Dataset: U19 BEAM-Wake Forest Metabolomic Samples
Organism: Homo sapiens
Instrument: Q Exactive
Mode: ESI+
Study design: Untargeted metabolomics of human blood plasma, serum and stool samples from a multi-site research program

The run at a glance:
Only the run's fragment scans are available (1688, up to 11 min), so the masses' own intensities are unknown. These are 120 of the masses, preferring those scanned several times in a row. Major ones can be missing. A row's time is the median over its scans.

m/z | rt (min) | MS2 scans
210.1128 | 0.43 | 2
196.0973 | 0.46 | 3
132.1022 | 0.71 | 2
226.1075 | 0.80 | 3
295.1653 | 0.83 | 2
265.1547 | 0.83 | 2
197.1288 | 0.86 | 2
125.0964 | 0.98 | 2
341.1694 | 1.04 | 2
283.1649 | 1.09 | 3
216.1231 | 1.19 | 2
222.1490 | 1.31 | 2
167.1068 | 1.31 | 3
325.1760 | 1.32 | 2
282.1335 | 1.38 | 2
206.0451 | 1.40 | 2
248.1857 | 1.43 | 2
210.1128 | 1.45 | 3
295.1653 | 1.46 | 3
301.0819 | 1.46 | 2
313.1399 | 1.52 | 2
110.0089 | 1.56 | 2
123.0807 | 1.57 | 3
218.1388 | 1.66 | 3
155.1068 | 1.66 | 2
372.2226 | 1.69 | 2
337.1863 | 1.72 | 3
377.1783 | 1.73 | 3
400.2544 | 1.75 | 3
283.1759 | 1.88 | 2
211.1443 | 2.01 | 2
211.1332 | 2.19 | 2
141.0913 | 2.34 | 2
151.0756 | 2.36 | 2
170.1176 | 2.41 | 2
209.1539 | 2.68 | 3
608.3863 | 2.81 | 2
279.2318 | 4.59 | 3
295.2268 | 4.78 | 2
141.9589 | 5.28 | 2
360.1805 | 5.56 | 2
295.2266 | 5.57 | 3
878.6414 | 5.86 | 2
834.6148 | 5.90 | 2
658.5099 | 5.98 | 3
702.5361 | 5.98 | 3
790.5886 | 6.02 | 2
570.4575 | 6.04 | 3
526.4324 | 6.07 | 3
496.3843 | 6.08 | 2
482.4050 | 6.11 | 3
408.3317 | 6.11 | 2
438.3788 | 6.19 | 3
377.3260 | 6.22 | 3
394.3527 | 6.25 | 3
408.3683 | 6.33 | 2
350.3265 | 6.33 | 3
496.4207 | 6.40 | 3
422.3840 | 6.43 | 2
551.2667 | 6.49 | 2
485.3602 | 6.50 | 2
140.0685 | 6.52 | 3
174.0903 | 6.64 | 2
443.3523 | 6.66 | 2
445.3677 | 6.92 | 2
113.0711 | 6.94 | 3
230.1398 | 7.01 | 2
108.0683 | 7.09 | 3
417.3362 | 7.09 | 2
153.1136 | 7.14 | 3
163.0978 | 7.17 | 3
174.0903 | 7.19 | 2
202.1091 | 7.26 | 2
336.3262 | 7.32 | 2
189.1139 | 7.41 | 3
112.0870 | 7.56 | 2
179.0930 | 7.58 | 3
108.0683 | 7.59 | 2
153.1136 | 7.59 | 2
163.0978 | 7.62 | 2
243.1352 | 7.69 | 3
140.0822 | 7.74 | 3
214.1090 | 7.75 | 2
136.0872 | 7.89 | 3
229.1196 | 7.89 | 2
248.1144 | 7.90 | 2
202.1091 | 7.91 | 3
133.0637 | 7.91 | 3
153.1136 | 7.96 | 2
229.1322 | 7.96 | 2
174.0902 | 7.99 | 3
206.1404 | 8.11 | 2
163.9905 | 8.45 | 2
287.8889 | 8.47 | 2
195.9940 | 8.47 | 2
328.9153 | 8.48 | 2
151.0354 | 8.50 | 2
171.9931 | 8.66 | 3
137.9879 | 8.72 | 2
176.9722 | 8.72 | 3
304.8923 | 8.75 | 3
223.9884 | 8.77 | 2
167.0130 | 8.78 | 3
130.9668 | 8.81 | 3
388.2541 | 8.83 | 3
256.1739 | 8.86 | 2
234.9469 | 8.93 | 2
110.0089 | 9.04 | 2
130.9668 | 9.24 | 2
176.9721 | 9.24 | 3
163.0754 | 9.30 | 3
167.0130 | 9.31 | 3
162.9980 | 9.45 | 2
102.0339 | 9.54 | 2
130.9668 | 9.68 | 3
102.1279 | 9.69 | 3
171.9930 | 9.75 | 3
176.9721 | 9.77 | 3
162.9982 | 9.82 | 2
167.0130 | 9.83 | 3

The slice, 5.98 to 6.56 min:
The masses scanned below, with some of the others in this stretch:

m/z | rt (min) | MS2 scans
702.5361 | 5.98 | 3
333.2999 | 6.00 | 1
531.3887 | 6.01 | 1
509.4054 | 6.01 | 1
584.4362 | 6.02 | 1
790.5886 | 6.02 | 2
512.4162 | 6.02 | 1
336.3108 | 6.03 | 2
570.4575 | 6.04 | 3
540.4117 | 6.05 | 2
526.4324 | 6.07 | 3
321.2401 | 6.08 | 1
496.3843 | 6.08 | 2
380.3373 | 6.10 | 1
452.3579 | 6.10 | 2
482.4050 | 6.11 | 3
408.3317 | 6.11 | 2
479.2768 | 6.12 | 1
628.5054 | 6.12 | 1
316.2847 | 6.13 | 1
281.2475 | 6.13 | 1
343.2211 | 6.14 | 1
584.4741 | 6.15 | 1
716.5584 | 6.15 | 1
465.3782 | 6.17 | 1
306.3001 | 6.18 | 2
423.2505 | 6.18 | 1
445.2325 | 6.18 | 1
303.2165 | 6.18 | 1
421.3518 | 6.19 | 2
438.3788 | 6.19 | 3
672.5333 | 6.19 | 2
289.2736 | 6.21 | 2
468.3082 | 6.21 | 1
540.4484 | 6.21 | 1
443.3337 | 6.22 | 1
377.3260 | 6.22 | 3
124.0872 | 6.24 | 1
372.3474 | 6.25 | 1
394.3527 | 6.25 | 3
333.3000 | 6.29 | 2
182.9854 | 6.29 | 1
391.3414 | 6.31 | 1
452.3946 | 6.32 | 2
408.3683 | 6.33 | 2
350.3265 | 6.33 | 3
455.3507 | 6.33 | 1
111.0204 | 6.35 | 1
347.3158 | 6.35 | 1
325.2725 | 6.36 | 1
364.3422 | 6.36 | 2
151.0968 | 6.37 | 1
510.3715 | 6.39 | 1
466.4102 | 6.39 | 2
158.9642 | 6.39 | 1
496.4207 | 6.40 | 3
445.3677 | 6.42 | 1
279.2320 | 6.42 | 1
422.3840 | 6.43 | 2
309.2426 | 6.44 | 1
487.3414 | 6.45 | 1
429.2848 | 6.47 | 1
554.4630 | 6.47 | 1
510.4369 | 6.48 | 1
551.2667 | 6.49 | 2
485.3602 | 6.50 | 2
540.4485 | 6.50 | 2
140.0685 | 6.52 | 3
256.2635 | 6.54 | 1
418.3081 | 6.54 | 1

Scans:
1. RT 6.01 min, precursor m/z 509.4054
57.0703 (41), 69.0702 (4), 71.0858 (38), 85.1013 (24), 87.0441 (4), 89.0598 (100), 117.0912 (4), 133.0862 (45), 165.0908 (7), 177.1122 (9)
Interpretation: Likely formula C27H56O8 ([M+H]+, ion C27H57O8+). Class: Organooxygen compounds.
Peak formulas, by exact mass: 57.0703 C4H9+; 69.0702 C5H9+; 71.0858 C5H11+; 85.1013 C6H13+; 87.0441 C4H7O2+; 117.0912 C6H13O2+; 165.0908 C10H13O2+

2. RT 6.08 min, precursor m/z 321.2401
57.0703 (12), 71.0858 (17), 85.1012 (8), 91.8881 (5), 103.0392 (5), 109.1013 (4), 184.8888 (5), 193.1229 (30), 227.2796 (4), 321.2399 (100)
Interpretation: The ion is C18H34NaO3+. This ion alone may not settle the call.

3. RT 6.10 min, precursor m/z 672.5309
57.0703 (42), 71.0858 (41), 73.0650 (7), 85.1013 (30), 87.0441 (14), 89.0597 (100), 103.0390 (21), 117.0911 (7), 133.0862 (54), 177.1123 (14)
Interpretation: Fragments with one fitting formula: 133.0862 C6H13O3+, 117.0911 C6H13O2+, 103.0390 C4H7O3+, 89.0597 C4H9O2+, 87.0441 C4H7O2+, 85.1013 C6H13+, 73.0650 C4H9O+, 71.0858 C5H11+, 57.0703 C4H9+. Often a marker: 133.0862 (polyethylene glycol unit), 89.0597 (polyethylene glycol unit); isomers are possible. No confident formula. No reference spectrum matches.

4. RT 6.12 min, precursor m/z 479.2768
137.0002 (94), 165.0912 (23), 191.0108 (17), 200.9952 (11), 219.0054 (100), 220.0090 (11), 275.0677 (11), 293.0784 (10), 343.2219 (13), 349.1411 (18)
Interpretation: Best ion formula, uncertain: C26H35N6O3+. This spectrum alone may not be enough to confirm it. Much of the strong signal is not assigned to this ion.

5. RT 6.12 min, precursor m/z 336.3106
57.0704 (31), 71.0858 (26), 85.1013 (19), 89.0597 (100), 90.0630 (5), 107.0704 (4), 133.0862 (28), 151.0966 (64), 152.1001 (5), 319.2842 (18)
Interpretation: Likely Triethylene Glycol Monododecyl Ether, CCCCCCCCCCCCOCCOCCOCCO or a close isomer (C18H38O4, [M+NH4]+). Class: Organooxygen compounds.
Peak formulas, by exact mass: 57.0704 C4H9+; 71.0858 C5H11+; 85.1013 C6H13+; 107.0704 C4H11O3+; 151.0966 C6H15O4+; 319.2842 C18H39O4+ loss of NH3

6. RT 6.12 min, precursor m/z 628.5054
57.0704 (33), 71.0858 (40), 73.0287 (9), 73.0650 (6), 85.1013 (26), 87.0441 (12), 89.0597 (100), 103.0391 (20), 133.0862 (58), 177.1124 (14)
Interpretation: Fragments with one fitting formula: 133.0862 C6H13O3+, 103.0391 C4H7O3+, 89.0597 C4H9O2+, 87.0441 C4H7O2+, 85.1013 C6H13+, 73.0650 C4H9O+, 73.0287 C3H5O2+, 71.0858 C5H11+, 57.0704 C4H9+. Often a marker: 133.0862 (polyethylene glycol unit), 89.0597 (polyethylene glycol unit); isomers are possible. No confident formula. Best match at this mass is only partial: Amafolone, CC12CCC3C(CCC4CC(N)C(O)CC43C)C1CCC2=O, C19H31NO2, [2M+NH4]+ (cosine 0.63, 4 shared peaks).

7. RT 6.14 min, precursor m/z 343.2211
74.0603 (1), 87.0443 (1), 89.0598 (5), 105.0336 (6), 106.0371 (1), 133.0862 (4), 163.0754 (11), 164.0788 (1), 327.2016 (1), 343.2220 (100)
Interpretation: Fragments with one fitting formula: 133.0862 C6H13O3+, 89.0598 C4H9O2+, 87.0443 C4H7O2+, 74.0603 C3H8NO+. Often a marker: 133.0862 (polyethylene glycol unit), 89.0598 (polyethylene glycol unit); isomers are possible. No confident formula. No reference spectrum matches.

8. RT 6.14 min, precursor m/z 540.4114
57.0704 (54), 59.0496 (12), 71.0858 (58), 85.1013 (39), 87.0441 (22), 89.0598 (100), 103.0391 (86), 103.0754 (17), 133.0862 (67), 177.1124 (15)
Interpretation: Tentatively CCCCCCCCCCCCCOCCOCCOCCOCCOCCOCCOCC(=O)O or a related isomer (C27H54O9, [M+NH4]+).
Peak formulas, by exact mass: 57.0704 C4H9+; 59.0496 C3H7O+; 71.0858 C5H11+; 85.1013 C6H13+; 87.0441 C4H7O2+; 89.0598 C4H9O2+; 103.0391 C4H7O3+; 103.0754 C5H11O2+; 133.0862 C6H13O3+; 177.1124 C8H17O4+

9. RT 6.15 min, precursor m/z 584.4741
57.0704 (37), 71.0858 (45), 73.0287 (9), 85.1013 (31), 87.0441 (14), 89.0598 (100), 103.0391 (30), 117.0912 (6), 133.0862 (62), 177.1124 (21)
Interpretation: Tentatively CCCCCCCCCCCCCCOCCOCCOCCOCCOCCOCCOCCOCCO or a related isomer (C30H62O9, [M+NH4]+). Class: Organooxygen compounds.
Peak formulas, by exact mass: 57.0704 C4H9+; 71.0858 C5H11+; 73.0287 C3H5O2+; 85.1013 C6H13+; 87.0441 C4H7O2+; 89.0598 C4H9O2+; 103.0391 C4H7O3+; 117.0912 C6H13O2+; 133.0862 C6H13O3+; 177.1124 C8H17O4+

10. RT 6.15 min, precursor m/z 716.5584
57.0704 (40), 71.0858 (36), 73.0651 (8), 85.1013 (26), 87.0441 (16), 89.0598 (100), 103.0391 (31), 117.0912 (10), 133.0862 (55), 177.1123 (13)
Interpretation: Fragments with one fitting formula: 133.0862 C6H13O3+, 117.0912 C6H13O2+, 103.0391 C4H7O3+, 89.0598 C4H9O2+, 87.0441 C4H7O2+, 85.1013 C6H13+, 73.0651 C4H9O+, 71.0858 C5H11+, 57.0704 C4H9+. Often a marker: 133.0862 (polyethylene glycol unit), 89.0598 (polyethylene glycol unit); isomers are possible. No confident formula. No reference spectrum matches.

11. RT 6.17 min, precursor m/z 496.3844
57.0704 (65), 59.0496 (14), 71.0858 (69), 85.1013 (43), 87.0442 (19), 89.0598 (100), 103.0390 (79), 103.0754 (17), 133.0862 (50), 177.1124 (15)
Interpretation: Tentatively CCCCCCCCCCCCCOCCOCCOCCOCCOCCOCC(=O)O or a related isomer (C25H50O8, [M+NH4]+). Class: Carboxylic acids and derivatives.
Peak formulas, by exact mass: 57.0704 C4H9+; 59.0496 C3H7O+; 71.0858 C5H11+; 85.1013 C6H13+; 87.0442 C4H7O2+; 89.0598 C4H9O2+; 103.0390 C4H7O3+; 103.0754 C5H11O2+; 133.0862 C6H13O3+; 177.1124 C8H17O4+

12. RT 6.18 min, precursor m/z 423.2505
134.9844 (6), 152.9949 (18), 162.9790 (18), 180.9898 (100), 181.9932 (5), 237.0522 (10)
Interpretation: [M+H]+ of C20H39O7P; best candidate, uncertain: dibutyl 2-dibutoxyphosphorylbutanedioate, CCCCOC(=O)CC(C(=O)OCCCC)P(=O)(OCCCC)OCCCC. Class: Organic phosphonic acids and derivatives.
Candidates for C20H39O7P [M+H]+, with the chance of each: dibutyl 2-dibutoxyphosphorylbutanedioate, CCCCOC(=O)CC(C(=O)OCCCC)P(=O)(OCCCC)OCCCC: 64%; something else: 36%
Peak formulas, by exact mass: 134.9844 C3H4O4P+; 152.9949 C3H6O5P+; 162.9790 C4H4O5P+; 180.9898 C4H6O6P+; 237.0522 C8H14O6P+

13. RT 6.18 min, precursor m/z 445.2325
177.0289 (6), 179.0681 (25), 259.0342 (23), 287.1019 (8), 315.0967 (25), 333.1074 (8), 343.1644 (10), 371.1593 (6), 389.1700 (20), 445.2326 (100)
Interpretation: Elutes with scan 12, and together they fit one molecule, C20H39O7P, as [M+H]+ there and [M+Na]+ here. [M+Na]+ of C20H39O7P; best candidate, uncertain: dibutyl 2-dibutoxyphosphorylbutanedioate, CCCCOC(=O)CC(C(=O)OCCCC)P(=O)(OCCCC)OCCCC. Class: Organic phosphonic acids and derivatives.
Candidates for C20H39O7P [M+Na]+, with the chance of each: dibutyl 2-dibutoxyphosphorylbutanedioate, CCCCOC(=O)CC(C(=O)OCCCC)P(=O)(OCCCC)OCCCC: 54%; CC(C)COC(=O)CC(C(=O)OCC(C)C)P(=O)(OCC(C)C)OCC(C)C (in silico): 6%; something else: 40%
Peak formulas, by exact mass: 177.0289 C4H11NaO4P+; 179.0681 C8H12NaO3+; 259.0342 C8H13NaO6P+; 287.1019 C11H21NaO5P+; 315.0967 C12H21NaO6P+; 333.1074 C12H23NaO7P+; 343.1644 C15H29NaO5P+; 371.1593 C16H29NaO6P+ loss of C4H10O; 389.1700 C16H31NaO7P+ loss of C4H8; 445.2326 C20H39NaO7P+ (precursor)

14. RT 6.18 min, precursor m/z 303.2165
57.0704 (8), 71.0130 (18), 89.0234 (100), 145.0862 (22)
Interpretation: [M+H]+ of C16H30O5; best candidate, uncertain: dibutyl 2-butoxybutanedioate, CCCCOC(=O)CC(OCCCC)C(=O)OCCCC.
Candidates for C16H30O5 [M+H]+, with the chance of each: dibutyl 2-butoxybutanedioate, CCCCOC(=O)CC(OCCCC)C(=O)OCCCC: 60%; bis(2-methylpropyl) 2-(2-methylpropoxy)butanedioate, CC(C)COC(=O)CC(OCC(C)C)C(=O)OCC(C)C: 9%; something else: 31%
Peak formulas, by exact mass: 57.0704 C4H9+; 71.0130 C3H3O2+; 89.0234 C3H5O3+; 145.0862 C7H13O3+

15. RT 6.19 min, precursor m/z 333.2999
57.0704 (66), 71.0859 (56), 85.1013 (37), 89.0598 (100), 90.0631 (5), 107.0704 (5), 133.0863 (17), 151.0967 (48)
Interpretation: Tentatively 2-[2-(2-tridecoxyethoxy)ethoxy]ethanol, CCCCCCCCCCCCCOCCOCCOCCO or a related isomer (C19H40O4, [M+H]+).
Peak formulas, by exact mass: 57.0704 C4H9+; 71.0859 C5H11+; 85.1013 C6H13+; 107.0704 C4H11O3+; 151.0967 C6H15O4+

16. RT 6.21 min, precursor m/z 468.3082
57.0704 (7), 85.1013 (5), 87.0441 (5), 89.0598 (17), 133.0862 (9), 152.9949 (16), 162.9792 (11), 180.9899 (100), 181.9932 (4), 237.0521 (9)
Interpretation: Likely formula C22H43O7P ([M+NH4]+, ion C22H47NO7P+).
Peak formulas, by exact mass: 57.0704 C4H9+; 85.1013 C6H13+; 87.0441 C4H7O2+; 89.0598 C4H9O2+; 133.0862 C6H13O3+; 152.9949 C3H6O5P+; 162.9792 C4H4O5P+; 180.9899 C4H6O6P+; 237.0521 C8H14O6P+

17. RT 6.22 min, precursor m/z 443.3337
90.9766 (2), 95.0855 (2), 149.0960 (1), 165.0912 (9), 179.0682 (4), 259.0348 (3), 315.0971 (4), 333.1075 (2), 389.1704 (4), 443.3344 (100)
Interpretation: The ion is C23H48NaO6+. This ion alone may not settle the call.

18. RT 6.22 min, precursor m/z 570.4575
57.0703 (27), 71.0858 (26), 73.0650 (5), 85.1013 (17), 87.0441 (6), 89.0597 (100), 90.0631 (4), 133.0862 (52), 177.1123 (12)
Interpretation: Tentatively CCCCCCCCCCCCCOCCOCCOCCOCCOCCOCCOCCOCCO or a related isomer (C29H60O9, [M+NH4]+). Class: Organooxygen compounds.
Candidates for C29H60O9 [M+NH4]+, with the chance of each: CCCCCCCCCCCCCOCCOCCOCCOCCOCCOCCOCCOCCO: 41%; CC(C)CCCCCCCCCCOCCOCCOCCOCCOCCOCCOCCOCCO: 10%; something else: 49%
Peak formulas, by exact mass: 57.0703 C4H9+; 71.0858 C5H11+; 73.0650 C4H9O+; 85.1013 C6H13+; 87.0441 C4H7O2+; 89.0597 C4H9O2+; 133.0862 C6H13O3+; 177.1123 C8H17O4+

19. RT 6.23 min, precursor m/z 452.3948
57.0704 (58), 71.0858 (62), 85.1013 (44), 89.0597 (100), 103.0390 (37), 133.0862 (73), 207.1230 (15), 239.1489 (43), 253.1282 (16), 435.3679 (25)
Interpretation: Tentatively CCCCCCCCCCCCCCOCCOCCOCCOCCOCCO or a related isomer (C24H50O6, [M+NH4]+). Class: Organooxygen compounds.
Peak formulas, by exact mass: 57.0704 C4H9+; 71.0858 C5H11+; 85.1013 C6H13+; 103.0390 C4H7O3+; 207.1230 C9H19O5+; 239.1489 C10H23O6+; 435.3679 C24H51O6+ loss of NH3

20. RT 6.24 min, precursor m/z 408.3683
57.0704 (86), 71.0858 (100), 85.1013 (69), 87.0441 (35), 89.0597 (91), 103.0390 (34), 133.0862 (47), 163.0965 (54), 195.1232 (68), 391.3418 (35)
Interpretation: Tentatively 2-[2-[2-(2-tetradecoxyethoxy)ethoxy]ethoxy]ethanol, CCCCCCCCCCCCCCOCCOCCOCCOCCO or a related isomer (C22H46O5, [M+NH4]+). Class: Organooxygen compounds.
Candidates for C22H46O5 [M+NH4]+, with the chance of each: 2-[2-[2-(2-tetradecoxyethoxy)ethoxy]ethoxy]ethanol, CCCCCCCCCCCCCCOCCOCCOCCOCCO: 20%; something else: 80%
Peak formulas, by exact mass: 57.0704 C4H9+; 71.0858 C5H11+; 85.1013 C6H13+; 87.0441 C4H7O2+; 103.0390 C4H7O3+; 163.0965 C7H15O4+; 195.1232 C8H19O5+; 391.3418 C22H47O5+ loss of NH3

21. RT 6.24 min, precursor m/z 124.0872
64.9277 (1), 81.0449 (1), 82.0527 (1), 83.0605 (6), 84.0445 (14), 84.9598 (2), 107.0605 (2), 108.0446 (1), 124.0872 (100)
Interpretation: Best ion formula, uncertain: C6H10N3+.

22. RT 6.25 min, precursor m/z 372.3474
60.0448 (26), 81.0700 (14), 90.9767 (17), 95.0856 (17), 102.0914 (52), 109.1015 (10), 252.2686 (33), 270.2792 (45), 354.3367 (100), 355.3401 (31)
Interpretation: Probably Cer 22:0;O2, C22H45NO3, as [M+H]+.
Peak formulas, by exact mass: 60.0448 C2H6NO+; 81.0700 C6H9+; 95.0856 C7H11+; 102.0914 C5H12NO+; 109.1015 C8H13+; 252.2686 C17H34N+; 270.2792 C17H36NO+; 354.3367 C22H44NO2+ loss of H2O

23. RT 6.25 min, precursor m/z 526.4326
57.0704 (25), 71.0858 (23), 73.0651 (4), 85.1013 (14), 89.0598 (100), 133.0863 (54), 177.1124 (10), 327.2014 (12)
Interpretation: This mass peaks at the same time as that of scan 1, and together they fit one molecule, C27H56O8, as [M+H]+ there and [M+NH4]+ here. Tentatively CCCCCCCCCCCCCOCCOCCOCCOCCOCCOCCOCCO or a related isomer (C27H56O8, [M+NH4]+). Class: Organooxygen compounds.
Peak formulas, by exact mass: 57.0704 C4H9+; 71.0858 C5H11+; 73.0651 C4H9O+; 85.1013 C6H13+; 327.2014 C14H31O8+

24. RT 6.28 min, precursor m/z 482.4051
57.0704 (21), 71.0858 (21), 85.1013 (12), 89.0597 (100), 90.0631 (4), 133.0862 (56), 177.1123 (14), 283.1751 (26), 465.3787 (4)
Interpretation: Likely formula C25H52O7 ([M+NH4]+, ion C25H56NO7+).
Candidates for C25H52O7 [M+NH4]+, with the chance of each: CCCCCCCCCCCCCOCCOCCOCCOCCOCCOCCO: 28%; CCCCCCCCCCCC(C)OCCOCCOCCOCCOCCOCCO (in silico): 6%; something else: 66%
Peak formulas, by exact mass: 57.0704 C4H9+; 71.0858 C5H11+; 85.1013 C6H13+; 283.1751 C12H27O7+; 465.3787 C25H53O7+ loss of NH3

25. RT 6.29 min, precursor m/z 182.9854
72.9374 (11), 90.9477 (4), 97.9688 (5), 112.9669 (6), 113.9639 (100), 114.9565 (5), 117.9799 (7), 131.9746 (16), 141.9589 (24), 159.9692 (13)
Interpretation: Likely inorganic or metal-containing ion.

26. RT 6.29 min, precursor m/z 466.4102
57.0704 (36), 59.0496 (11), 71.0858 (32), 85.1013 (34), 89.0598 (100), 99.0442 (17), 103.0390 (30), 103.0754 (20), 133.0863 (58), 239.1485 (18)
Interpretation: Tentatively CCCCCCCCCCCCCCCOCCOCCOCCOCCOCCO or a related isomer (C25H52O6, [M+NH4]+). Class: Organooxygen compounds.
Peak formulas, by exact mass: 57.0704 C4H9+; 59.0496 C3H7O+; 71.0858 C5H11+; 85.1013 C6H13+; 99.0442 C5H7O2+; 103.0390 C4H7O3+; 103.0754 C5H11O2+; 239.1485 C10H23O6+

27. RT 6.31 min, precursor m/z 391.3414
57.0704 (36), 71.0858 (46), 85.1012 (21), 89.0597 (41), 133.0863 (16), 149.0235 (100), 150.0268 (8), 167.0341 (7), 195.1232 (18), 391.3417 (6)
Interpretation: Comes out with scan 20, and together they fit one molecule, C22H46O5, as [M+NH4]+ there and [M+H]+ here. The ion is then C22H47O5+.
Candidates for C22H46O5 [M+H]+, with the chance of each: 2-[2-[2-(2-tetradecoxyethoxy)ethoxy]ethoxy]ethanol, CCCCCCCCCCCCCCOCCOCCOCCOCCO: 46%; something else: 54%
Peak formulas, by exact mass: 57.0704 C4H9+; 71.0858 C5H11+; 85.1012 C6H13+; 195.1232 C8H19O5+; 391.3417 C22H47O5+ (precursor)

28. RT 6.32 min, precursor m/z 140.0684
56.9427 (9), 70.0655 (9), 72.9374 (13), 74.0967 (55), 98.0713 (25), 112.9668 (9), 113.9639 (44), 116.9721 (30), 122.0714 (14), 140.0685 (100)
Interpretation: Fragments with one fitting formula: 98.0713 C4H8N3+, 70.0655 C4H8N+. Often a marker: 70.0655 (proline immonium); isomers are possible. No confident formula. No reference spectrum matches.

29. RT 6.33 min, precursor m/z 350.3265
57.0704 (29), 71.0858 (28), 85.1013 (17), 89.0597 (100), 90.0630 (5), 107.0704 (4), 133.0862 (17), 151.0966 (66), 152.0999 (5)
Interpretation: Elutes with scan 15, and the two masses fit one molecule, C19H40O4, as [M+H]+ there and [M+NH4]+ here. Tentatively 2-[2-(2-tridecoxyethoxy)ethoxy]ethanol, CCCCCCCCCCCCCOCCOCCOCCO or a related isomer (C19H40O4, [M+NH4]+).
Peak formulas, by exact mass: 57.0704 C4H9+; 71.0858 C5H11+; 85.1013 C6H13+; 107.0704 C4H11O3+; 151.0966 C6H15O4+

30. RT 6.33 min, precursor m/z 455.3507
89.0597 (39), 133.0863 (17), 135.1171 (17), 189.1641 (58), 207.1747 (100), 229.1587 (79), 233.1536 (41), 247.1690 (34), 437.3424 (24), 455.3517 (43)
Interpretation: Best ion formula, uncertain: C30H47O3+. This scan alone may not settle the call.
Peak formulas, by exact mass: 135.1171 C10H15+; 189.1641 C14H21+; 207.1747 C14H23O+; 229.1587 C16H21O+; 233.1536 C15H21O2+; 247.1690 C16H23O2+; 437.3424 C30H45O2+ loss of H2O; 455.3517 C30H47O3+ (precursor)

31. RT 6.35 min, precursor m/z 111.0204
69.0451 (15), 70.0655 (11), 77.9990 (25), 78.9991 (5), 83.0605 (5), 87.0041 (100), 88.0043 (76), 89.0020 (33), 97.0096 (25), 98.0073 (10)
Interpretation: No confident formula. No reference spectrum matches.

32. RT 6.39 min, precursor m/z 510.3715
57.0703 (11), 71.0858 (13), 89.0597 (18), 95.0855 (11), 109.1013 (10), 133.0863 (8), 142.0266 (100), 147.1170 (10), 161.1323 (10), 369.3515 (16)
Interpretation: Level 3: C29H52NO4P | [M+H]+ | CC(C)CCCC(C)C1CCC2C3CC=C4CC(OP(=O)(O)OCCN)CCC4(C)C3CCC12C or isomer.
Peak formulas, by exact mass: 71.0858 C5H11+; 95.0855 C7H11+; 109.1013 C8H13+; 142.0266 C2H9NO4P+; 147.1170 C11H15+; 161.1323 C12H17+; 369.3515 C27H45+

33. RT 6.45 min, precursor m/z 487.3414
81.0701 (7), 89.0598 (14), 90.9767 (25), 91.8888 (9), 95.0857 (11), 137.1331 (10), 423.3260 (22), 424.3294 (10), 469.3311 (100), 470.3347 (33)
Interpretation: Comes out with scan 26, and together they fit one molecule, C25H52O6, as [M+NH4]+ there and [M+K]+ here. Without that clue: The ion is C30H47O5+.
Peak formulas, by exact mass: 81.0701 C6H9+; 95.0857 C7H11+; 137.1331 C10H17+; 423.3260 C29H43O2+ loss of CH2O2 + H2O; 469.3311 C30H45O4+ loss of H2O

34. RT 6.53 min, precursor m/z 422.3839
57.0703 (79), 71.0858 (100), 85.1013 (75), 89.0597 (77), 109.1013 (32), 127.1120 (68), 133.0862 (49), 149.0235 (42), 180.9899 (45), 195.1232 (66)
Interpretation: Likely formula C23H48O5 ([M+NH4]+, ion C23H52NO5+). Class: Organooxygen compounds.
Peak formulas, by exact mass: 57.0703 C4H9+; 71.0858 C5H11+; 85.1013 C6H13+; 109.1013 C8H13+; 127.1120 C8H15O+; 195.1232 C8H19O5+

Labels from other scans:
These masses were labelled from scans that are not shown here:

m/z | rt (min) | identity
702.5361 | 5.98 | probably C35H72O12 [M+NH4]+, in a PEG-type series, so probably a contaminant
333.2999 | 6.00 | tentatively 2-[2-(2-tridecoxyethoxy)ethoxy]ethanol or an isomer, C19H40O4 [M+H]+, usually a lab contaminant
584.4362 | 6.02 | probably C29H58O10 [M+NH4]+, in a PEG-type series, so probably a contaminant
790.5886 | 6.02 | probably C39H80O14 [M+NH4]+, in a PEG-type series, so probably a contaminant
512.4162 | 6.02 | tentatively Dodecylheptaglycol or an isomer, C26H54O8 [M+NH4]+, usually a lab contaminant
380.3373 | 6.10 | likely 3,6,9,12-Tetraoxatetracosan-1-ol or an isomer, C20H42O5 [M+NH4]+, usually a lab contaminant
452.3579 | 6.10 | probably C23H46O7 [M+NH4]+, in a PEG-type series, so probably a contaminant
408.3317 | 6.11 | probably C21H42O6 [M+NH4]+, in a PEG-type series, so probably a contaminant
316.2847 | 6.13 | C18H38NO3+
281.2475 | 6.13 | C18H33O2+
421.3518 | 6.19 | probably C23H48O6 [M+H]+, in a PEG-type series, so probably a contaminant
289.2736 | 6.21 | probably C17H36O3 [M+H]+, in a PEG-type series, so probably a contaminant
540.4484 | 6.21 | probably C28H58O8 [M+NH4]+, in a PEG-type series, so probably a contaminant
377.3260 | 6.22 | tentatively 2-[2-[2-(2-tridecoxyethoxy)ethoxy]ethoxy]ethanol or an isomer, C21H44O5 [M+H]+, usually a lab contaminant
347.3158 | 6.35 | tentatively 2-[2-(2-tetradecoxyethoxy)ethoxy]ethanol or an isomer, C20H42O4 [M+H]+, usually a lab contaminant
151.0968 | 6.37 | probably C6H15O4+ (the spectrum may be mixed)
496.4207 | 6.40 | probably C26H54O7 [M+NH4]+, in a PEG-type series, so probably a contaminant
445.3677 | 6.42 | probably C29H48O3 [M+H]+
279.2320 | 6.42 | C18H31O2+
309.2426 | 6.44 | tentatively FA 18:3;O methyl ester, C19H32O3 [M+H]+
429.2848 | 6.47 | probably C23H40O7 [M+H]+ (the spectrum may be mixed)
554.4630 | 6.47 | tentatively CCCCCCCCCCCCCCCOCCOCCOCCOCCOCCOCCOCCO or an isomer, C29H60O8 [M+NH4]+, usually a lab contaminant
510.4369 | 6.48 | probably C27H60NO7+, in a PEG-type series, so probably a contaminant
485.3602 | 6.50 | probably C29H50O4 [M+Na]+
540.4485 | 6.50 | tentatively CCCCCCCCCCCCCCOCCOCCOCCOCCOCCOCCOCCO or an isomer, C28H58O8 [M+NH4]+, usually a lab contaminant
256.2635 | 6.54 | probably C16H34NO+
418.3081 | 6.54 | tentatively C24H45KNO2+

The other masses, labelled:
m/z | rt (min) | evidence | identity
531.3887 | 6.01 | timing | probably [M+Na]+ of the molecule that gives 526.4324 (tentatively CCCCCCCCCCCCCOCCOCCOCCOCCOCCOCCOCCO or an isomer), usually a lab contaminant
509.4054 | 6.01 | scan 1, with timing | probably [M+H]+ of the molecule that gives 526.4324 (tentatively CCCCCCCCCCCCCOCCOCCOCCOCCOCCOCCOCCO or an isomer), usually a lab contaminant
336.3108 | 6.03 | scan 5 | likely Triethylene Glycol Monododecyl Ether or an isomer, C18H38O4 [M+NH4]+, usually a lab contaminant
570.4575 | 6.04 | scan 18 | tentatively CCCCCCCCCCCCCOCCOCCOCCOCCOCCOCCOCCOCCO or an isomer, C29H60O9 [M+NH4]+, usually a lab contaminant
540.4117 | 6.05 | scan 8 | tentatively CCCCCCCCCCCCCOCCOCCOCCOCCOCCOCCOCC(=O)O or an isomer, C27H54O9 [M+NH4]+, usually a lab contaminant
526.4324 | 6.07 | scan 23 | tentatively CCCCCCCCCCCCCOCCOCCOCCOCCOCCOCCOCCO or an isomer, C27H56O8 [M+NH4]+, usually a lab contaminant
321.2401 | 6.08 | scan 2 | probably C18H34NaO3+
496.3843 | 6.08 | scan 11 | tentatively CCCCCCCCCCCCCOCCOCCOCCOCCOCCOCC(=O)O or an isomer, C25H50O8 [M+NH4]+, usually a lab contaminant
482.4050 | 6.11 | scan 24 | probably C25H52O7 [M+NH4]+, in a PEG-type series, so probably a contaminant
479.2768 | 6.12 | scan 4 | tentatively C26H35N6O3+ (the spectrum may be mixed)
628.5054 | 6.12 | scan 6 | not assigned
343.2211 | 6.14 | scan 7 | not assigned
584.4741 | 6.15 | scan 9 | tentatively CCCCCCCCCCCCCCOCCOCCOCCOCCOCCOCCOCCOCCO or an isomer, C30H62O9 [M+NH4]+, usually a lab contaminant
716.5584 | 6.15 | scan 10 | not assigned
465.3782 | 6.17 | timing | probably [M+H]+ of the molecule that gives 482.4050 (C25H52O7), in a PEG-type series, so probably a contaminant
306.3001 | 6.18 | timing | probably [M+NH4]+ of the molecule that gives 289.2736 (C17H36O3), in a PEG-type series, so probably a contaminant
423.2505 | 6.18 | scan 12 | tentatively dibutyl 2-dibutoxyphosphorylbutanedioate, C20H39O7P [M+H]+, usually a lab contaminant
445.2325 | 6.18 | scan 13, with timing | probably [M+Na]+ of the molecule that gives 423.2505 (tentatively dibutyl 2-dibutoxyphosphorylbutanedioate), usually a lab contaminant
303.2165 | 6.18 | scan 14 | tentatively dibutyl 2-butoxybutanedioate, C16H30O5 [M+H]+, usually a lab contaminant
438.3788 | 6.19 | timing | probably [M+NH4]+ of the molecule that gives 421.3518 (C23H48O6), in a PEG-type series, so probably a contaminant
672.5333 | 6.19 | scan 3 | not assigned
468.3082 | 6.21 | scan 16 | probably C22H43O7P [M+NH4]+
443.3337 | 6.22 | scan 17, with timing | probably [M+Na]+ of the molecule that gives 421.3518 (C23H48O6), in a PEG-type series, so probably a contaminant
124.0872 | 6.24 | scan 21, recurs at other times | tentatively C6H10N3+ (perhaps background, or a peak's tail)
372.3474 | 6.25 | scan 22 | likely Cer 22:0;O2, C22H45NO3 [M+H]+
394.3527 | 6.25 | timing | probably [M+NH4]+ of the molecule that gives 377.3260 (C21H44O5), usually a lab contaminant
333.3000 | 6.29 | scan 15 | tentatively 2-[2-(2-tridecoxyethoxy)ethoxy]ethanol or an isomer, C19H40O4 [M+H]+, usually a lab contaminant
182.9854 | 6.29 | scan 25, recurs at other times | probably an inorganic or metal-containing ion (perhaps background, or a peak's tail)
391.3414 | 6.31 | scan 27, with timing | probably [M+H]+ of the molecule that gives 408.3683 (C22H46O5), usually a lab contaminant
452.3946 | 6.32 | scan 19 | tentatively CCCCCCCCCCCCCCOCCOCCOCCOCCOCCO or an isomer, C24H50O6 [M+NH4]+, usually a lab contaminant
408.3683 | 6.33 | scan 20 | tentatively 2-[2-[2-(2-tetradecoxyethoxy)ethoxy]ethoxy]ethanol or an isomer, C22H46O5 [M+NH4]+, usually a lab contaminant
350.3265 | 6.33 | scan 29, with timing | probably [M+NH4]+ of the molecule that gives 333.3000 (tentatively 2-[2-(2-tridecoxyethoxy)ethoxy]ethanol or an isomer), usually a lab contaminant
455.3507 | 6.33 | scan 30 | tentatively C30H47O3+
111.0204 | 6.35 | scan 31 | not assigned
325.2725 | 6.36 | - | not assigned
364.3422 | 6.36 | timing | probably [M+NH4]+ of the molecule that gives 347.3158 (tentatively 2-[2-(2-tetradecoxyethoxy)ethoxy]ethanol or an isomer), usually a lab contaminant
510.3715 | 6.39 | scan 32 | tentatively CC(C)CCCC(C)C1CCC2C3CC=C4CC(OP(=O)(O)OCCN)CCC4(C)C3CCC12C or an isomer, C29H52NO4P [M+H]+
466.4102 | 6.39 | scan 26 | tentatively CCCCCCCCCCCCCCCOCCOCCOCCOCCOCCO or an isomer, C25H52O6 [M+NH4]+, usually a lab contaminant
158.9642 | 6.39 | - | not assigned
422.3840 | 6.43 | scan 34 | probably C23H48O5 [M+NH4]+, in a PEG-type series, so probably a contaminant
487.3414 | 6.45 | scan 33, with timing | C30H47O5+, though it may just be [M+K]+ of the molecule that gives 466.4102 (tentatively CCCCCCCCCCCCCCCOCCOCCOCCOCCOCCO or an isomer), usually a lab contaminant
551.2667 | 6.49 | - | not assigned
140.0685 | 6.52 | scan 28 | not assigned

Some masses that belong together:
- At 6.07 min, 3 masses probably come from one molecule, tentatively CCCCCCCCCCCCCOCCOCCOCCOCCOCCOCCOCCO or an isomer (C27H56O8), usually a lab contaminant: 526.4324 [M+NH4]+, 509.4054 [M+H]+ and 531.3887 [M+Na]+.
- At 6.11 min, 2 masses probably come from one molecule, C25H52O7, in a PEG-type series, so probably a contaminant: 482.4050 [M+NH4]+ and 465.3782 [M+H]+.
- At 6.18 min, 2 masses probably come from one molecule, tentatively dibutyl 2-dibutoxyphosphorylbutanedioate (C20H39O7P), usually a lab contaminant: 423.2505 [M+H]+ and 445.2325 [M+Na]+.
- At 6.19 min, 3 masses probably come from one molecule, C23H48O6, in a PEG-type series, so probably a contaminant: 421.3518 [M+H]+, 443.3337 [M+Na]+ and 438.3788 [M+NH4]+.
- At 6.21 min, 2 masses probably come from one molecule, C17H36O3, in a PEG-type series, so probably a contaminant: 289.2736 [M+H]+ and 306.3001 [M+NH4]+.
- At 6.22 min, 2 masses probably come from one molecule, tentatively 2-[2-[2-(2-tridecoxyethoxy)ethoxy]ethoxy]ethanol or an isomer (C21H44O5), usually a lab contaminant: 377.3260 [M+H]+ and 394.3527 [M+NH4]+.
- At 6.29 min, 2 masses probably come from one molecule, tentatively 2-[2-(2-tridecoxyethoxy)ethoxy]ethanol or an isomer (C19H40O4), usually a lab contaminant: 333.3000 [M+H]+ and 350.3265 [M+NH4]+.
- At 6.33 min, 2 masses probably come from one molecule, tentatively 2-[2-[2-(2-tetradecoxyethoxy)ethoxy]ethoxy]ethanol or an isomer (C22H46O5), usually a lab contaminant: 408.3683 [M+NH4]+ and 391.3414 [M+H]+.
- At 6.35 min, 2 masses probably come from one molecule, tentatively 2-[2-(2-tetradecoxyethoxy)ethoxy]ethanol or an isomer (C20H42O4), usually a lab contaminant: 347.3158 [M+H]+ and 364.3422 [M+NH4]+.